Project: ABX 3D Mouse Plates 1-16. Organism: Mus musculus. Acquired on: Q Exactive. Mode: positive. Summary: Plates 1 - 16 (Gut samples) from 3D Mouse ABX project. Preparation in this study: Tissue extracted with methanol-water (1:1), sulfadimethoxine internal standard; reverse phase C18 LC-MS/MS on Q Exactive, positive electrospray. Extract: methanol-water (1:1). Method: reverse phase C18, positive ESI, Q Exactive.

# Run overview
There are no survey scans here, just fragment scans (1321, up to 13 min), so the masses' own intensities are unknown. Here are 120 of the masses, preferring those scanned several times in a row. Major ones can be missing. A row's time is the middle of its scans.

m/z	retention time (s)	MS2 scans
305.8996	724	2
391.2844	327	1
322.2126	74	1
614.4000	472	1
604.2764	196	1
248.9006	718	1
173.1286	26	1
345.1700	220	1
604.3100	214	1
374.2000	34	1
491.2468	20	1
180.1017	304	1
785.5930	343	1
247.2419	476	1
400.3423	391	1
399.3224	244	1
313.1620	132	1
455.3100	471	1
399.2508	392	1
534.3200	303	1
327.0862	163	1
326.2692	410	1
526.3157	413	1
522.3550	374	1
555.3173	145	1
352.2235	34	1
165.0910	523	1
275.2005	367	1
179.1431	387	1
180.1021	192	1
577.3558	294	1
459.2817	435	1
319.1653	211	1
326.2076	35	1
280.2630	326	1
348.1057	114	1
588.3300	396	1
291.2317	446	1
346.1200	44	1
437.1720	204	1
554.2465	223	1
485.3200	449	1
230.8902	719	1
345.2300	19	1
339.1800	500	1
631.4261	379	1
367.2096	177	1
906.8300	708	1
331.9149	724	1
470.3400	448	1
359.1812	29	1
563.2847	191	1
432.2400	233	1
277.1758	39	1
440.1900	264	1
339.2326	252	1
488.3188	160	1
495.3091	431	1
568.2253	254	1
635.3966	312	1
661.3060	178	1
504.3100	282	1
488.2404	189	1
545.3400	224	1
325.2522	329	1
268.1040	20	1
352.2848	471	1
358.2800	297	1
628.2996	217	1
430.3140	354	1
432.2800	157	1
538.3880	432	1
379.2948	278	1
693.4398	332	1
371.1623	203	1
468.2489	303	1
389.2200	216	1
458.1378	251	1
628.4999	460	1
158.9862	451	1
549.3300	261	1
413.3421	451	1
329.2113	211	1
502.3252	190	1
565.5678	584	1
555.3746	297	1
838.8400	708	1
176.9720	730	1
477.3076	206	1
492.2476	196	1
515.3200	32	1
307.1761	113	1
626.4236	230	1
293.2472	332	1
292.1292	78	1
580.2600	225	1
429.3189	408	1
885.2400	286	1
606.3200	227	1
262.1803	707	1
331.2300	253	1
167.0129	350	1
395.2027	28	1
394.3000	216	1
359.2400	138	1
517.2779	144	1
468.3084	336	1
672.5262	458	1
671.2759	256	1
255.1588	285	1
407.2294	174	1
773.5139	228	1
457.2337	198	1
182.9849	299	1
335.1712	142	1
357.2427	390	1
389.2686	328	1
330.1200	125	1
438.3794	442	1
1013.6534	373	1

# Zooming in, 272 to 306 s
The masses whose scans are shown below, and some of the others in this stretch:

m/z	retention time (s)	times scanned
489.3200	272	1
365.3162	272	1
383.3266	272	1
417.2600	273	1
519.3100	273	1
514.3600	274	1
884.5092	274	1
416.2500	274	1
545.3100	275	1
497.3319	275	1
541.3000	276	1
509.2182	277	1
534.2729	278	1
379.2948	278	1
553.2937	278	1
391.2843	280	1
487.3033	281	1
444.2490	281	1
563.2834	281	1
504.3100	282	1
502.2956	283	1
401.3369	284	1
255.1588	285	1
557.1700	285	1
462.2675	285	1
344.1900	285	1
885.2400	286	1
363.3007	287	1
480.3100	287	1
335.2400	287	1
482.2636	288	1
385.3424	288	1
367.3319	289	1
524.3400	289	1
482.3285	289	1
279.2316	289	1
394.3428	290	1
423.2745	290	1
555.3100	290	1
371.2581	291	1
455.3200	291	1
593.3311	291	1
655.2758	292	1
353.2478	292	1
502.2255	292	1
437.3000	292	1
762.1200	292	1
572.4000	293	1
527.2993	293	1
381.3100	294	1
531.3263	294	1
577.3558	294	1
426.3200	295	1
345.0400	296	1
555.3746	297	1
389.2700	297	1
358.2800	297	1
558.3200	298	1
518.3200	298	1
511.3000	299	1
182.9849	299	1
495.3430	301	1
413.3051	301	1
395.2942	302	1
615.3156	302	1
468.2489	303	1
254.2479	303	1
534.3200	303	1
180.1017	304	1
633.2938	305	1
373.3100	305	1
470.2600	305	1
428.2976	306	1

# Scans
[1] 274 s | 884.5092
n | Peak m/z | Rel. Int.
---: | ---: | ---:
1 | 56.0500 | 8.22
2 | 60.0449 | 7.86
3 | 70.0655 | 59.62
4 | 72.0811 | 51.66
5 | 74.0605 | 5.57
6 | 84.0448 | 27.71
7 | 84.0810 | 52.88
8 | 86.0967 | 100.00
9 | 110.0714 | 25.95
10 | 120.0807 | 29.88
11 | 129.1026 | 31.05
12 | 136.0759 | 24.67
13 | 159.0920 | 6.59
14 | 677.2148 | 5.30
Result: Fragments with one fitting formula: 159.0920 C10H11N2+, 136.0759 C8H10NO+, 129.1026 C6H13N2O+, 120.0807 C8H10N+, 110.0714 C5H8N3+, 86.0967 C5H12N+, 84.0810 C5H10N+, 84.0448 C4H6NO+, 74.0605 C3H8NO+, 72.0811 C4H10N+, 70.0655 C4H8N+, 60.0449 C2H6NO+, 56.0500 C3H6N+. Commonly read as 136.0759 (tyrosine immonium), 120.0807 (phenylalanine immonium), 110.0714 (histidine immonium), though other structures fit. No formula scored well. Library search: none.

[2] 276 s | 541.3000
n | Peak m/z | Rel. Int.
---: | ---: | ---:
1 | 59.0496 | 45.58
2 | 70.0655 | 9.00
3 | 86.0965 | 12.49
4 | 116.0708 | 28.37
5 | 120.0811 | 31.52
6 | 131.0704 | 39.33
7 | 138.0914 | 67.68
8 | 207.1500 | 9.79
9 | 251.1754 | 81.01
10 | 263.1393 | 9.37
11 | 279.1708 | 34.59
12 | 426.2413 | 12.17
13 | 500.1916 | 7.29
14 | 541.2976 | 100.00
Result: Fragments with one fitting formula: 138.0914 C8H12NO+, 131.0704 C6H11O3+, 120.0811 C8H10N+, 116.0708 C5H10NO2+, 86.0965 C5H12N+, 70.0655 C4H8N+, 59.0496 C3H7O+. Commonly read as 120.0811 (phenylalanine immonium), 86.0965 (leucine or isoleucine immonium), though other structures fit. No formula scored well. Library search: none.

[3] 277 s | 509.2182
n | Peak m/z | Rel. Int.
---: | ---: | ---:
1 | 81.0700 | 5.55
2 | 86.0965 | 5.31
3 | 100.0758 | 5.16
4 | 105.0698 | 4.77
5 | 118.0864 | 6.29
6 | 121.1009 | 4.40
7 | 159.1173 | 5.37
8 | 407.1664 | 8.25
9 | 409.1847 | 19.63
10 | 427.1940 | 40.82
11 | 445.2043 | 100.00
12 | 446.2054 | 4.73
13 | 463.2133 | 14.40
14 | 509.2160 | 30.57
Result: Mass differences fit CH2O2 to 463.2133, CH2O2 + H2O to 445.2043. Fragments with one fitting formula: 159.1173 C12H15+, 118.0864 C5H12NO2+, 100.0758 C5H10NO+, 86.0965 C5H12N+, 81.0700 C6H9+. No formula scored well. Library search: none.

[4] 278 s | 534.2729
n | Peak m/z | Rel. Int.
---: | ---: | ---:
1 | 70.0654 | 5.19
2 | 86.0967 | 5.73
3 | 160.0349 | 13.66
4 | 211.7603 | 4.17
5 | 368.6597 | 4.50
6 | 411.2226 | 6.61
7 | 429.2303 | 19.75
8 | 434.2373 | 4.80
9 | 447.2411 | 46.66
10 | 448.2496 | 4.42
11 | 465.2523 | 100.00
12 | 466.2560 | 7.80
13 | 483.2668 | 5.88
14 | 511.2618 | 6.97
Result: Fragments with one fitting formula: 86.0967 C5H12N+, 70.0654 C4H8N+. Tentative formulas, best first: C25H44NO9S+ 0.27. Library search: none.

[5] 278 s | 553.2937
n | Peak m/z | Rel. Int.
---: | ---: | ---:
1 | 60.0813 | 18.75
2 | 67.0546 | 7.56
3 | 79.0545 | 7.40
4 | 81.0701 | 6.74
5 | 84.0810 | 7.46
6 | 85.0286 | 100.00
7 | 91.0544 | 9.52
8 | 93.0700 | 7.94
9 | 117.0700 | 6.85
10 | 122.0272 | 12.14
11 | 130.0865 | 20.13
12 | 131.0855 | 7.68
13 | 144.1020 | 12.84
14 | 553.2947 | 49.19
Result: Fragments with one fitting formula: 144.1020 C7H14NO2+, 131.0855 C10H11+, 130.0865 C6H12NO2+, 117.0700 C9H9+, 93.0700 C7H9+, 91.0544 C7H7+, 85.0286 C4H5O2+, 84.0810 C5H10N+, 81.0701 C6H9+, 79.0545 C6H7+, 67.0546 C5H7+, 60.0813 C3H10N+. Commonly read as 85.0286 (the acylcarnitine marker), though other structures fit. Tentative formulas, best first: C28H45N2O7S+ 0.43. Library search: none.

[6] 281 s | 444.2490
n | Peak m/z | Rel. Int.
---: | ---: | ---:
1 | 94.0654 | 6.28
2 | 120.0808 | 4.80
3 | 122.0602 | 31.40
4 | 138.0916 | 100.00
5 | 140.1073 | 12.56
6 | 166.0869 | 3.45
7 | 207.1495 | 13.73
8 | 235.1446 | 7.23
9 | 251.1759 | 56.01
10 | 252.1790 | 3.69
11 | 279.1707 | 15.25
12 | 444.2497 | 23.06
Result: Tentative formulas, best first: C24H34N3O5+ 0.74. Top candidate: [M+H]+ of C24H33N3O5. Assuming C24H34N3O5+: assigned ions: 279.1707 C15H23N2O3+, 251.1759 C14H23N2O2+, 235.1446 C13H19N2O2+, 207.1495 C12H19N2O+, 140.1073 C8H14NO+, 138.0916 C8H12NO+, 122.0602 C7H8NO+, 120.0808 C8H10N+, 94.0654 C6H8N+. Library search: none.

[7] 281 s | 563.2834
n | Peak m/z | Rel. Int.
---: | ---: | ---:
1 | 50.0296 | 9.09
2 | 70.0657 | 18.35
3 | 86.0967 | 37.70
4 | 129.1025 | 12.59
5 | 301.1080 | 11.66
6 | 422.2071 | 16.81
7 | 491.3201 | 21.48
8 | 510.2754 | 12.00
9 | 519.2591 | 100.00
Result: Ion formula probably C29H40N4NaO6+. Another ion of the same compound would help confirm this.
Peaks: 70.0657 C4H8N+; 86.0967 C5H12N+; 129.1025 C6H13N2O+; 510.2754 C29H38N2O6+•

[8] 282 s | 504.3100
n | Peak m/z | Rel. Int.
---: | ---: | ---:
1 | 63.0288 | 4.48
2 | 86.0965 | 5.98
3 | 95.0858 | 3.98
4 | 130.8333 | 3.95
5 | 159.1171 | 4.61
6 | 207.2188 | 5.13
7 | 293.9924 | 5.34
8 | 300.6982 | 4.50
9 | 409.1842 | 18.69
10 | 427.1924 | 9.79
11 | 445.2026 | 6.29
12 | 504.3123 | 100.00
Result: Fragments with one fitting formula: 159.1171 C12H15+, 95.0858 C7H11+, 86.0965 C5H12N+. Commonly read as 86.0965 (leucine or isoleucine immonium), though other structures fit. No formula scored well. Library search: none.

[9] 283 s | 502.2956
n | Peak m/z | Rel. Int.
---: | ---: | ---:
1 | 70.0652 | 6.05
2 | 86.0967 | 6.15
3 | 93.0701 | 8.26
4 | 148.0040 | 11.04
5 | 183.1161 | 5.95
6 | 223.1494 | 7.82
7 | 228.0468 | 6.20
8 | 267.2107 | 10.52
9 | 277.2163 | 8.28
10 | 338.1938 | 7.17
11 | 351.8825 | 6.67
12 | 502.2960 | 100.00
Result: Ion formula probably C32H40NO4+. This scan alone may not settle the call.
Peaks: 70.0652 C4H8N+; 86.0967 C5H12N+; 93.0701 C7H9+; 183.1161 C14H15+; 223.1494 C17H19+; 267.2107 C20H27+; 277.2163 C18H29O2+; 502.2960 precursor

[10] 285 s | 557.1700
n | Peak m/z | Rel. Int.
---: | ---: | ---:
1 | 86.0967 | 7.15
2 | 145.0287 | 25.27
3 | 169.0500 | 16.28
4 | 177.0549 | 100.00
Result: Fragments with one fitting formula: 86.0967 C5H12N+. Tentative formulas, best first: C34H25N2O6+ 0.16. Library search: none.

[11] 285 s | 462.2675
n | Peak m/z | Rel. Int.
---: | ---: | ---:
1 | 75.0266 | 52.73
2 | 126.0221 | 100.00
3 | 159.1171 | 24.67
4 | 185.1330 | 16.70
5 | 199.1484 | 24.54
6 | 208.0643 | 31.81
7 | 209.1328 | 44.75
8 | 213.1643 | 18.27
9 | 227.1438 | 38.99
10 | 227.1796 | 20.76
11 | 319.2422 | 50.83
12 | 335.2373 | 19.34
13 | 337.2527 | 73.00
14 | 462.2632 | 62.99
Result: Tentative formulas, best first: C26H40NO4S+ 0.83. Top candidate: [M+H]+ of C26H39NO4S. Assuming C26H40NO4S+: assigned product ions: 337.2527 C24H33O+, 335.2373 C24H31O+, 319.2422 C24H31+, 227.1796 C17H23+, 227.1438 C16H19O+, 213.1643 C16H21+, 209.1328 C16H17+, 208.0643 C7H14NO4S+, 199.1484 C15H19+, 185.1330 C14H17+, 159.1171 C12H15+, 126.0221 C2H8NO3S+, 75.0266 C3H7S+. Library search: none.

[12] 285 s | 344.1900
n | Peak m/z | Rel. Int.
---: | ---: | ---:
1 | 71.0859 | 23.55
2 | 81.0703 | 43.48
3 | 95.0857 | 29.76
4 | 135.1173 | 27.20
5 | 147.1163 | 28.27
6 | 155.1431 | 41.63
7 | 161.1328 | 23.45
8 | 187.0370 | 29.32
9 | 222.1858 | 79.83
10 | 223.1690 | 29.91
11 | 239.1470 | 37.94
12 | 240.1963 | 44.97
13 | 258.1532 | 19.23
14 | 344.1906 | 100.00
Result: C17H30NO4S+; most likely C17H29NO4S as [M+H]+. No structure assigned. Class: Carboxylic acids and derivatives.
Peaks: 71.0859 C5H11+; 81.0703 C6H9+; 95.0857 C7H11+; 135.1173 C10H15+; 147.1163 C11H15+; 155.1431 C10H19O+; 161.1328 C12H17+; 222.1858 C14H24NO+; 223.1690 C14H23O2+; 239.1470 C14H23OS+; 240.1963 C14H26NO2+; 258.1532 C13H24NO2S+ (C4H6O2 lost); 344.1906 precursor

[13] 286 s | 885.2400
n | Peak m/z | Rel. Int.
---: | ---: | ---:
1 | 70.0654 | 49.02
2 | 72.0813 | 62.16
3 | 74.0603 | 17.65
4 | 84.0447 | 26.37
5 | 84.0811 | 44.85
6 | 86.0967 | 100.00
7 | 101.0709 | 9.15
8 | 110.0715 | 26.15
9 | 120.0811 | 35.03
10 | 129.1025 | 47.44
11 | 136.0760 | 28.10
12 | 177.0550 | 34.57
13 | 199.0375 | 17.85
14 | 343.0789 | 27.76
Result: Fragments with one fitting formula: 136.0760 C8H10NO+, 129.1025 C6H13N2O+, 120.0811 C8H10N+, 110.0715 C5H8N3+, 101.0709 C4H9N2O+, 86.0967 C5H12N+, 84.0811 C5H10N+, 84.0447 C4H6NO+, 74.0603 C3H8NO+, 72.0813 C4H10N+, 70.0654 C4H8N+. Commonly read as 136.0760 (tyrosine immonium), 120.0811 (phenylalanine immonium), 110.0715 (histidine immonium), though other structures fit. No formula scored well. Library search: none.

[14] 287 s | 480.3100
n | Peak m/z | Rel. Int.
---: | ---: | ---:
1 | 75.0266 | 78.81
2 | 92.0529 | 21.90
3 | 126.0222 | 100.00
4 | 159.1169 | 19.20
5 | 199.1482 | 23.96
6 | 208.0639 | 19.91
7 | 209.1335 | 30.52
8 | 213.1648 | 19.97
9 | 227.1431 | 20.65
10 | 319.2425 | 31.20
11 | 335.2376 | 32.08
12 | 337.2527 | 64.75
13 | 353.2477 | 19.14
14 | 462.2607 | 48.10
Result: Fragments with one fitting formula: 159.1169 C12H15+. No formula scored well. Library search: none.

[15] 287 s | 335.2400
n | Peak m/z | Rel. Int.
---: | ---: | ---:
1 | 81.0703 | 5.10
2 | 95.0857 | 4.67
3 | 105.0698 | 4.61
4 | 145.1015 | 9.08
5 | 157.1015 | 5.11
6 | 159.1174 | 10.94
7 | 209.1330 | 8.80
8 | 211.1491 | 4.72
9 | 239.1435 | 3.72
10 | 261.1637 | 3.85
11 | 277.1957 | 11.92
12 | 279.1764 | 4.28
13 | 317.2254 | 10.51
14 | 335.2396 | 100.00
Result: Fragments with one fitting formula: 159.1174 C12H15+, 145.1015 C11H13+, 105.0698 C8H9+, 95.0857 C7H11+, 81.0703 C6H9+. No formula scored well. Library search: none.

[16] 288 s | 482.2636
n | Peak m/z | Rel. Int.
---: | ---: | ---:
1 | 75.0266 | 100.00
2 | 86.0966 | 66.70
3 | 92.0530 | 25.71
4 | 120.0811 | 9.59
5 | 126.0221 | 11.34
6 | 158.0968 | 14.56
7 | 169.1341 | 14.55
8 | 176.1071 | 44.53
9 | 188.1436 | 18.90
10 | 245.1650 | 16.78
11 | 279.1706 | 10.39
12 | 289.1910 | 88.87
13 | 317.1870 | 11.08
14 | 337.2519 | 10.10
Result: Fragments with one fitting formula: 169.1341 C9H17N2O+, 158.0968 C11H12N+, 120.0811 C8H10N+, 86.0966 C5H12N+. Commonly read as 86.0966 (leucine or isoleucine immonium), though other structures fit. No formula scored well. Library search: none.

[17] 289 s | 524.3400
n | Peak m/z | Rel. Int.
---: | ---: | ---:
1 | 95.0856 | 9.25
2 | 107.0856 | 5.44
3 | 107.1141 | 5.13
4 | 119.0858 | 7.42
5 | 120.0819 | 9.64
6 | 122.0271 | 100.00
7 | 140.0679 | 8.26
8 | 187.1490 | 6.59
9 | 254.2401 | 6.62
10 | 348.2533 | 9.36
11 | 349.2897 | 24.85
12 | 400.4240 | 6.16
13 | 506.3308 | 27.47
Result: C29H50NO5S+; most likely C29H49NO5S as [M+H]+. No structure assigned. Class: Steroids and steroid derivatives.
Ranked candidates for C29H49NO5S [M+H]+: 14% CCC1C(O)C2C3CCC(C(C)CCC(=O)NC(CS)C(=O)O)C3(C)CCC2C2(C)CCC(O)CC12 (in silico); 86% something else
Peaks: 95.0856 C7H11+; 107.0856 C8H11+; 119.0858 C9H11+; 120.0819 C8H10N+; 122.0271 C3H8NO2S+; 187.1490 C14H19+; 348.2533 C21H34NO3+; 349.2897 C26H37+; 506.3308 C29H48NO4S+ (H2O lost)

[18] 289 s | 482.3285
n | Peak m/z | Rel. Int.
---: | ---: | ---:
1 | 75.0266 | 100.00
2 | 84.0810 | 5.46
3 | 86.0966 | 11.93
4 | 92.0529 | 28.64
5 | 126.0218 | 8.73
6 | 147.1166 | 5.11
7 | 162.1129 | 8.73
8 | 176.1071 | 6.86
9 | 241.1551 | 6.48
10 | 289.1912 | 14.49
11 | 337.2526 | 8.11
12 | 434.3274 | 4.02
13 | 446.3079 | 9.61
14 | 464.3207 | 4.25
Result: [M+H]+ of C27H47NO4S; best candidate, uncertain: CSCCNC(=O)CCC(C)C1CCC2C3C(O)C(O)C4CC(O)CCC4(C)C3CCC12C. Class: Steroids and steroid derivatives.
Ranked candidates for C27H47NO4S [M+H]+: 66% CSCCNC(=O)CCC(C)C1CCC2C3C(O)C(O)C4CC(O)CCC4(C)C3CCC12C; 6% CSCCNC(=O)CCC(C)C1CCC2C3C(O)CC4CC(O)CCC4(C)C3CC(O)C12C; 28% something else
Peaks: 75.0266 C3H7S+; 84.0810 C5H10N+; 86.0966 C5H12N+; 92.0529 C3H10NS+; 126.0218 C2H8NO3S+; 147.1166 C11H15+; 162.1129 C7H16NO3+; 176.1071 C11H14NO+; 337.2526 C24H33O+; 434.3274 C26H44NO4+ (CH4S lost); 446.3079 C27H44NO2S+ (2 H2O lost); 464.3207 C27H46NO3S+ (H2O lost)

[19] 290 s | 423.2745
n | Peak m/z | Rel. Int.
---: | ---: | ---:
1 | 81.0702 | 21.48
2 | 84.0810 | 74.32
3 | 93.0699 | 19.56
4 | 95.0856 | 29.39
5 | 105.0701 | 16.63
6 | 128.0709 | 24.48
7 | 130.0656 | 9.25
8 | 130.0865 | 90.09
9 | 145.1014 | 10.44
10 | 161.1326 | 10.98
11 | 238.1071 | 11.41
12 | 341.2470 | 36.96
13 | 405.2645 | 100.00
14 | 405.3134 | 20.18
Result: Mass differences fit H2O to 405.2645. Tentative formulas, best first: C25H35N4O2+ 0.64. Top candidate: [M+H]+ of C25H34N4O2. Assuming C25H35N4O2+: assigned ions: 405.2645 C25H33N4O+, 341.2470 C23H33O2+, 161.1326 C12H17+, 145.1014 C11H13+, 130.0865 C6H12NO2+, 130.0656 C9H8N+, 128.0709 C6H10NO2+, 105.0701 C8H9+, 95.0856 C7H11+, 93.0699 C7H9+, 84.0810 C5H10N+, 81.0702 C6H9+. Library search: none.

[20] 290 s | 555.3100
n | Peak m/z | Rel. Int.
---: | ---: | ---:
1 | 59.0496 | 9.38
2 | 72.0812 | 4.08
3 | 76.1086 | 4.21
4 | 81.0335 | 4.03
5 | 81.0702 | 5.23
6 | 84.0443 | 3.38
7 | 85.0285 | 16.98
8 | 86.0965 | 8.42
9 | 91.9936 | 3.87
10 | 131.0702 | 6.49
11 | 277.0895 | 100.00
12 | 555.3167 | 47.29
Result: Tentative formulas, best first: C28H47N2O7S+ 0.77. Assuming C28H47N2O7S+: assigned ions: 277.0895 C15H17O3S+, 131.0702 C6H11O3+, 86.0965 C5H12N+, 85.0285 C4H5O2+, 81.0702 C6H9+, 81.0335 C5H5O+, 72.0812 C4H10N+, 59.0496 C3H7O+. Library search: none.

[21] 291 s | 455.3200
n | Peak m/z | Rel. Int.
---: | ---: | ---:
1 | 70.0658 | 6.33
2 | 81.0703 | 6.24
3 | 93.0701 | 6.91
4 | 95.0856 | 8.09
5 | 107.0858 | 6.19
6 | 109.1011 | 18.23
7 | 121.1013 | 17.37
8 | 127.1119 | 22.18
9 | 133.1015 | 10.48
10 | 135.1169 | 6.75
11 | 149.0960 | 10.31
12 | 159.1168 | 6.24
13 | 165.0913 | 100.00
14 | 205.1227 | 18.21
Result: Fragments with one fitting formula: 159.1168 C12H15+, 135.1169 C10H15+, 133.1015 C10H13+, 127.1119 C8H15O+, 121.1013 C9H13+, 109.1011 C8H13+, 107.0858 C8H11+, 95.0856 C7H11+, 93.0701 C7H9+, 81.0703 C6H9+, 70.0658 C4H8N+. No formula scored well. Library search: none.

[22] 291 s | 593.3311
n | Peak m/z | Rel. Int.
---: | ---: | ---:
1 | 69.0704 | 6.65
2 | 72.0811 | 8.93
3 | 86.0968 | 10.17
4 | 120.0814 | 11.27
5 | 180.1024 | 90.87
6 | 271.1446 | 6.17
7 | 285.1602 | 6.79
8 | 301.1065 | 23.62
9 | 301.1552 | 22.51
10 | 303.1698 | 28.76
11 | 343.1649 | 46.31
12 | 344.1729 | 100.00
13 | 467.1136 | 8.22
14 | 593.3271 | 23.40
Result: Fragments with one fitting formula: 120.0814 C8H10N+, 86.0968 C5H12N+, 72.0811 C4H10N+, 69.0704 C5H9+. No formula scored well. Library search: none.

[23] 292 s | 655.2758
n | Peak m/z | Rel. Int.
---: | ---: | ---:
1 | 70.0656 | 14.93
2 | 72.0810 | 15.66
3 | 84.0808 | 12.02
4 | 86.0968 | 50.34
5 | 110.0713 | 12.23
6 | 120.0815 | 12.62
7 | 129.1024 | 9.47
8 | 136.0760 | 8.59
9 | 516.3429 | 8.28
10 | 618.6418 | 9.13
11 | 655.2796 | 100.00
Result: Ion formula probably C36H39N4O8+. This scan alone may not settle the call.
Peaks: 70.0656 C4H8N+; 72.0810 C4H10N+; 84.0808 C5H10N+; 86.0968 C5H12N+; 110.0713 C5H8N3+; 120.0815 C8H10N+; 129.1024 C6H13N2O+; 136.0760 C8H10NO+; 655.2796 precursor

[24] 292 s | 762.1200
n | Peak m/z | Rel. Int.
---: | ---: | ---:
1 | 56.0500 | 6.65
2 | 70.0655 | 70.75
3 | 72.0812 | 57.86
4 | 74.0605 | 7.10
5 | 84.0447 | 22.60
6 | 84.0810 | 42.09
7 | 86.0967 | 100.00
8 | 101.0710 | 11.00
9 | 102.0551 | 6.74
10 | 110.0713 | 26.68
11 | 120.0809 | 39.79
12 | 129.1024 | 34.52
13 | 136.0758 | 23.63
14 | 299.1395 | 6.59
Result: Fragments with one fitting formula: 136.0758 C8H10NO+, 129.1024 C6H13N2O+, 120.0809 C8H10N+, 110.0713 C5H8N3+, 102.0551 C4H8NO2+, 101.0710 C4H9N2O+, 86.0967 C5H12N+, 84.0810 C5H10N+, 84.0447 C4H6NO+, 74.0605 C3H8NO+, 72.0812 C4H10N+, 70.0655 C4H8N+, 56.0500 C3H6N+. Commonly read as 136.0758 (tyrosine immonium), 120.0809 (phenylalanine immonium), 110.0713 (histidine immonium), though other structures fit. No formula scored well. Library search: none.

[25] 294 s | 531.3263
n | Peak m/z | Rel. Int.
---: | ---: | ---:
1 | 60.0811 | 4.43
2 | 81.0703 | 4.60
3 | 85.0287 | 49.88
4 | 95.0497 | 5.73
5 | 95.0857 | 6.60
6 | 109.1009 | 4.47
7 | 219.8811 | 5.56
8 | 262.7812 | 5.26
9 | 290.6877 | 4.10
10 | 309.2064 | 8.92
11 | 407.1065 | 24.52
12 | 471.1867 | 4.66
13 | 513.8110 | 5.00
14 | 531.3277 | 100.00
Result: Fragments with one fitting formula: 109.1009 C8H13+, 95.0857 C7H11+, 95.0497 C6H7O+, 85.0287 C4H5O2+, 81.0703 C6H9+, 60.0811 C3H10N+. Commonly read as 85.0287 (the acylcarnitine marker), though other structures fit. No formula scored well. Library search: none.

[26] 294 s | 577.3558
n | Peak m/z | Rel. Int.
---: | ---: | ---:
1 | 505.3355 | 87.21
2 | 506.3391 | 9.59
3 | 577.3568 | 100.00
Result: [M+Na]+ of C27H54O11; best candidate, uncertain: CCCCCCCCOCCOCCOCCOCCOCCOCCOCCOCCOCCC(=O)O.
Ranked candidates for C27H54O11 [M+Na]+: 51% CCCCCCCCOCCOCCOCCOCCOCCOCCOCCOCCOCCC(=O)O; 49% something else
Peaks: 505.3355 C24H50NaO9+ (C3H4O2 lost); 577.3568 precursor

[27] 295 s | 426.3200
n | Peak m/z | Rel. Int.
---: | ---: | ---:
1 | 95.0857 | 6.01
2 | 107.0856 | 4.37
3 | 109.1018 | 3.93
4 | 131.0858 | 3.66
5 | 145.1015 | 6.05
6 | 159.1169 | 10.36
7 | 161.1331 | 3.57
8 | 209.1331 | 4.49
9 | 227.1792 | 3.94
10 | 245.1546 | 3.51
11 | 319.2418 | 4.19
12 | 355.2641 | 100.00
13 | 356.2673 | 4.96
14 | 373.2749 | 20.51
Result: [M+NH4]+ of C24H40O5; best candidate, uncertain: Muricholic acid, CC(CCC(=O)O)C1CCC2C3C(O)C(O)C4CC(O)CCC4(C)C3CCC12C. Class: Steroids and steroid derivatives.
Ranked candidates for C24H40O5 [M+NH4]+: 69% Muricholic acid, CC(CCC(=O)O)C1CCC2C3C(O)C(O)C4CC(O)CCC4(C)C3CCC12C; 5% CC(CCC(=O)O)C1CCC2C3C(O)CC4CC(O)CCC4(C)C3C(O)CC12C; 26% something else
Peaks: 95.0857 C7H11+; 107.0856 C8H11+; 145.1015 C11H13+; 159.1169 C12H15+; 209.1331 C16H17+; 355.2641 C24H35O2+; 373.2749 C24H37O3+ (2 H2O + NH3 lost)

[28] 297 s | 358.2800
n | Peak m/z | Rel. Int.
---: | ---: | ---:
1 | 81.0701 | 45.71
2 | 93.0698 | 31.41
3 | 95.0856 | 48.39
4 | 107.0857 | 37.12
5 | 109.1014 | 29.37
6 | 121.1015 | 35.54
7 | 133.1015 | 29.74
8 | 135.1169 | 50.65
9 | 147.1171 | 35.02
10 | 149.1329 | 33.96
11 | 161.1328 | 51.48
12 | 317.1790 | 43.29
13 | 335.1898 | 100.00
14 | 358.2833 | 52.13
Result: Fragments with one fitting formula: 149.1329 C11H17+, 147.1171 C11H15+, 135.1169 C10H15+, 133.1015 C10H13+, 121.1015 C9H13+, 109.1014 C8H13+, 107.0857 C8H11+, 95.0856 C7H11+, 93.0698 C7H9+, 81.0701 C6H9+. No formula scored well. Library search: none.

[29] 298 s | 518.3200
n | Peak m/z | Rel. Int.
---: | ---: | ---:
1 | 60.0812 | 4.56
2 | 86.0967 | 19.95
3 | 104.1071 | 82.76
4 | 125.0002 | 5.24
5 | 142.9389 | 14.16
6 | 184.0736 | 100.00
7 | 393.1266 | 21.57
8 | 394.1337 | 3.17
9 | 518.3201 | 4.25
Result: Fragments with one fitting formula: 104.1071 C5H14NO+, 86.0967 C5H12N+. Commonly read as 104.1071 (choline), though other structures fit. Tentative formulas, best first: C24H50NNaO7P+ 0.41. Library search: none.

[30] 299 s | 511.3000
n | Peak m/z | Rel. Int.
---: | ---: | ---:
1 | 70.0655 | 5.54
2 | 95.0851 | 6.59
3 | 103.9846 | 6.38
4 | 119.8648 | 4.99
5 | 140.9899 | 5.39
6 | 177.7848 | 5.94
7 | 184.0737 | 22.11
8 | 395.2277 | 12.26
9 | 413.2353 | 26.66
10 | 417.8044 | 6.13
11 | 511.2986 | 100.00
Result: Fragments with one fitting formula: 95.0851 C7H11+, 70.0655 C4H8N+. Commonly read as 70.0655 (proline immonium), though other structures fit. No formula scored well. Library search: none.

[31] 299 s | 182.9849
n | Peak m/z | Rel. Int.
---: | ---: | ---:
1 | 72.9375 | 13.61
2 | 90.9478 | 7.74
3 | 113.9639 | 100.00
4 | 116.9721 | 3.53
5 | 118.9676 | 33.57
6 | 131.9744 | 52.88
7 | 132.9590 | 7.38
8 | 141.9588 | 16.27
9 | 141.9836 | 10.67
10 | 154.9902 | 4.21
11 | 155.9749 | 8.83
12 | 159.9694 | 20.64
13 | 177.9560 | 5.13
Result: Likely inorganic or metal-containing ion.

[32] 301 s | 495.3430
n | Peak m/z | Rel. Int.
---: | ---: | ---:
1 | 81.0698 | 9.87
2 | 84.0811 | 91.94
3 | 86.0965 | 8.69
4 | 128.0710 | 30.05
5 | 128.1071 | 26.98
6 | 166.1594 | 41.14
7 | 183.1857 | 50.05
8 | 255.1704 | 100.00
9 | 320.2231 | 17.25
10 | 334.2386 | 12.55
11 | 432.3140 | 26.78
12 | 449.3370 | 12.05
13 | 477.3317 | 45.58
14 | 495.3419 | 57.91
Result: The ion is C27H47N2O6+. Class: Carboxylic acids and derivatives.
Peaks: 81.0698 C6H9+; 84.0811 C5H10N+; 86.0965 C5H12N+; 128.0710 C6H10NO2+; 128.1071 C7H14NO+; 166.1594 C11H20N+; 183.1857 C11H23N2+; 255.1704 C13H23N2O3+; 320.2231 C19H30NO3+; 334.2386 C20H32NO3+; 449.3370 C26H45N2O4+ (CH2O2 lost); 477.3317 C27H45N2O5+ (H2O lost); 495.3419 precursor

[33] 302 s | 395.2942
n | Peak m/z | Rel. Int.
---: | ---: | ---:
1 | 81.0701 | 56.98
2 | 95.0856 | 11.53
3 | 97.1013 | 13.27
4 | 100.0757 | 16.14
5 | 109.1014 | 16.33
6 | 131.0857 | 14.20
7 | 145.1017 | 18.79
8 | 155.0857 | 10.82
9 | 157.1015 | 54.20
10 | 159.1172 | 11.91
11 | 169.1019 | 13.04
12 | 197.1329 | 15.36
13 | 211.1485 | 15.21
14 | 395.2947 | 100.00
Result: The ion is C27H39O2+. Class: Steroids and steroid derivatives.
Peaks: 81.0701 C6H9+; 95.0856 C7H11+; 97.1013 C7H13+; 109.1014 C8H13+; 131.0857 C10H11+; 145.1017 C11H13+; 155.0857 C12H11+; 157.1015 C12H13+; 159.1172 C12H15+; 169.1019 C13H13+; 197.1329 C15H17+; 211.1485 C16H19+; 395.2947 precursor

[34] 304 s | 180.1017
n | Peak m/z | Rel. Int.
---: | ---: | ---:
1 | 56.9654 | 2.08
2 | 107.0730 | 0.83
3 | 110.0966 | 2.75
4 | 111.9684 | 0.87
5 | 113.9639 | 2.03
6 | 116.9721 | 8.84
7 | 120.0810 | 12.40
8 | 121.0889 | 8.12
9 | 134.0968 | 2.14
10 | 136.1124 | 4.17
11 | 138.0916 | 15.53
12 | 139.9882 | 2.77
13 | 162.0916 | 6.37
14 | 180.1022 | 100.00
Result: The ion is C10H14NO2+.
Peaks: 110.0966 C7H12N+ (C3H2O2 lost); 120.0810 C8H10N+ (C2H4O2 lost); 121.0889 C8H11N+•; 134.0968 C9H12N+ (CH2O2 lost); 136.1124 C9H14N+ (CO2 lost); 138.0916 C8H12NO+ (C2H2O lost); 162.0916 C10H12NO+ (H2O lost); 180.1022 precursor

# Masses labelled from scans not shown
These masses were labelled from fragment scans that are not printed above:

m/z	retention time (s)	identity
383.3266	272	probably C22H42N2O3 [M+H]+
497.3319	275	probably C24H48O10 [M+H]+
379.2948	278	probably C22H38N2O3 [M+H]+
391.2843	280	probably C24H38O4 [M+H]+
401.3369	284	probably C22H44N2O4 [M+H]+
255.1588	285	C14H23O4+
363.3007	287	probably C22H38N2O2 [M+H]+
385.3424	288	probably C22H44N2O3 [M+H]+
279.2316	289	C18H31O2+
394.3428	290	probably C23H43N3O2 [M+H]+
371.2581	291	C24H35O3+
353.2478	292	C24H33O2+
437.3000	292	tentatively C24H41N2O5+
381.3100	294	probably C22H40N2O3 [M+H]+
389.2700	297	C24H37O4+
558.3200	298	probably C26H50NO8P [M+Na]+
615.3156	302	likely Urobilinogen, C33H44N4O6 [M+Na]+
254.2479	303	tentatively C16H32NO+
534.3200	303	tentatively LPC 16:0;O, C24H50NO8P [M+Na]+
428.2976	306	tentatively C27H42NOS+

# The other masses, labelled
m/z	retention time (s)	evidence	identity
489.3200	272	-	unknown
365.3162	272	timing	probably [M+H-H2O]+ of the molecule that gives 383.3266 (C22H42N2O3)
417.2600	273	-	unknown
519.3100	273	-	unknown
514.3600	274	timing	probably [M+NH4]+ of the molecule that gives 497.3319 (C24H48O10)
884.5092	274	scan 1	unknown
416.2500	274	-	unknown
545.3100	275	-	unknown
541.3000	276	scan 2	unknown
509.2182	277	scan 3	unknown
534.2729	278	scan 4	unknown
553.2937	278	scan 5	unknown
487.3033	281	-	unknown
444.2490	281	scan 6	unknown
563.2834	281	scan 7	tentatively C29H40N4NaO6+
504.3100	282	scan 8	unknown
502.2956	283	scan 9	tentatively C32H40NO4+
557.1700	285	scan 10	unknown
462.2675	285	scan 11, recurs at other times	unknown (perhaps background, or a peak's tail)
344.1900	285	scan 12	probably C17H29NO4S [M+H]+
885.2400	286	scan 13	unknown
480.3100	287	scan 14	unknown
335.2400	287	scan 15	unknown
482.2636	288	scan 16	unknown
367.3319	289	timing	probably [M+H-H2O]+ of the molecule that gives 385.3424 (C22H44N2O3)
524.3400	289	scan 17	probably C29H49NO5S [M+H]+
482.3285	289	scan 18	tentatively CSCCNC(=O)CCC(C)C1CCC2C3C(O)C(O)C4CC(O)CCC4(C)C3CCC12C, C27H47NO4S [M+H]+
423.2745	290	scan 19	unknown
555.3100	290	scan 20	unknown
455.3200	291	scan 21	unknown
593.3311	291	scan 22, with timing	probably [M+K]+ of the molecule that gives 577.3558 (tentatively CCCCCCCCOCCOCCOCCOCCOCCOCCOCCOCCOCCC(=O)O), usually a lab contaminant
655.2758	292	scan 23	tentatively C36H39N4O8+
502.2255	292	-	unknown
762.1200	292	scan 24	unknown
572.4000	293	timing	probably [M+NH4]+ of the molecule that gives 577.3558 (tentatively CCCCCCCCOCCOCCOCCOCCOCCOCCOCCOCCOCCC(=O)O), usually a lab contaminant
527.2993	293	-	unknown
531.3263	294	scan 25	unknown
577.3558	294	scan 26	tentatively CCCCCCCCOCCOCCOCCOCCOCCOCCOCCOCCOCCC(=O)O, C27H54O11 [M+Na]+, usually a lab contaminant
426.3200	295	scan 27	tentatively Muricholic acid, C24H40O5 [M+NH4]+
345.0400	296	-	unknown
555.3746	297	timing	probably [M+H]+ of the molecule that gives 577.3558 (tentatively CCCCCCCCOCCOCCOCCOCCOCCOCCOCCOCCOCCC(=O)O), usually a lab contaminant
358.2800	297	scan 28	unknown
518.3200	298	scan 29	unknown
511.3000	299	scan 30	unknown
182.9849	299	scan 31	probably an inorganic or metal-containing ion
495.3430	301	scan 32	C27H47N2O6+
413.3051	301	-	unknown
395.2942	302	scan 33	C27H39O2+
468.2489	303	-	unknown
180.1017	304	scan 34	C10H14NO2+
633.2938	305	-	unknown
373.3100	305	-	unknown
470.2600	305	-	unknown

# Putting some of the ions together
- At 272 s, 2 masses probably come from one molecule, C22H42N2O3: 383.3266 [M+H]+ and 365.3162 [M+H-H2O]+.
- At 275 s, 2 masses probably come from one molecule, C24H48O10: 497.3319 [M+H]+ and 514.3600 [M+NH4]+.
- At 288 s, 2 masses probably come from one molecule, C22H44N2O3: 385.3424 [M+H]+ and 367.3319 [M+H-H2O]+.
- At 294 s, 4 masses probably come from one molecule, tentatively CCCCCCCCOCCOCCOCCOCCOCCOCCOCCOCCOCCC(=O)O (C27H54O11), usually a lab contaminant: 577.3558 [M+Na]+, 555.3746 [M+H]+, 572.4000 [M+NH4]+ and 593.3311 [M+K]+.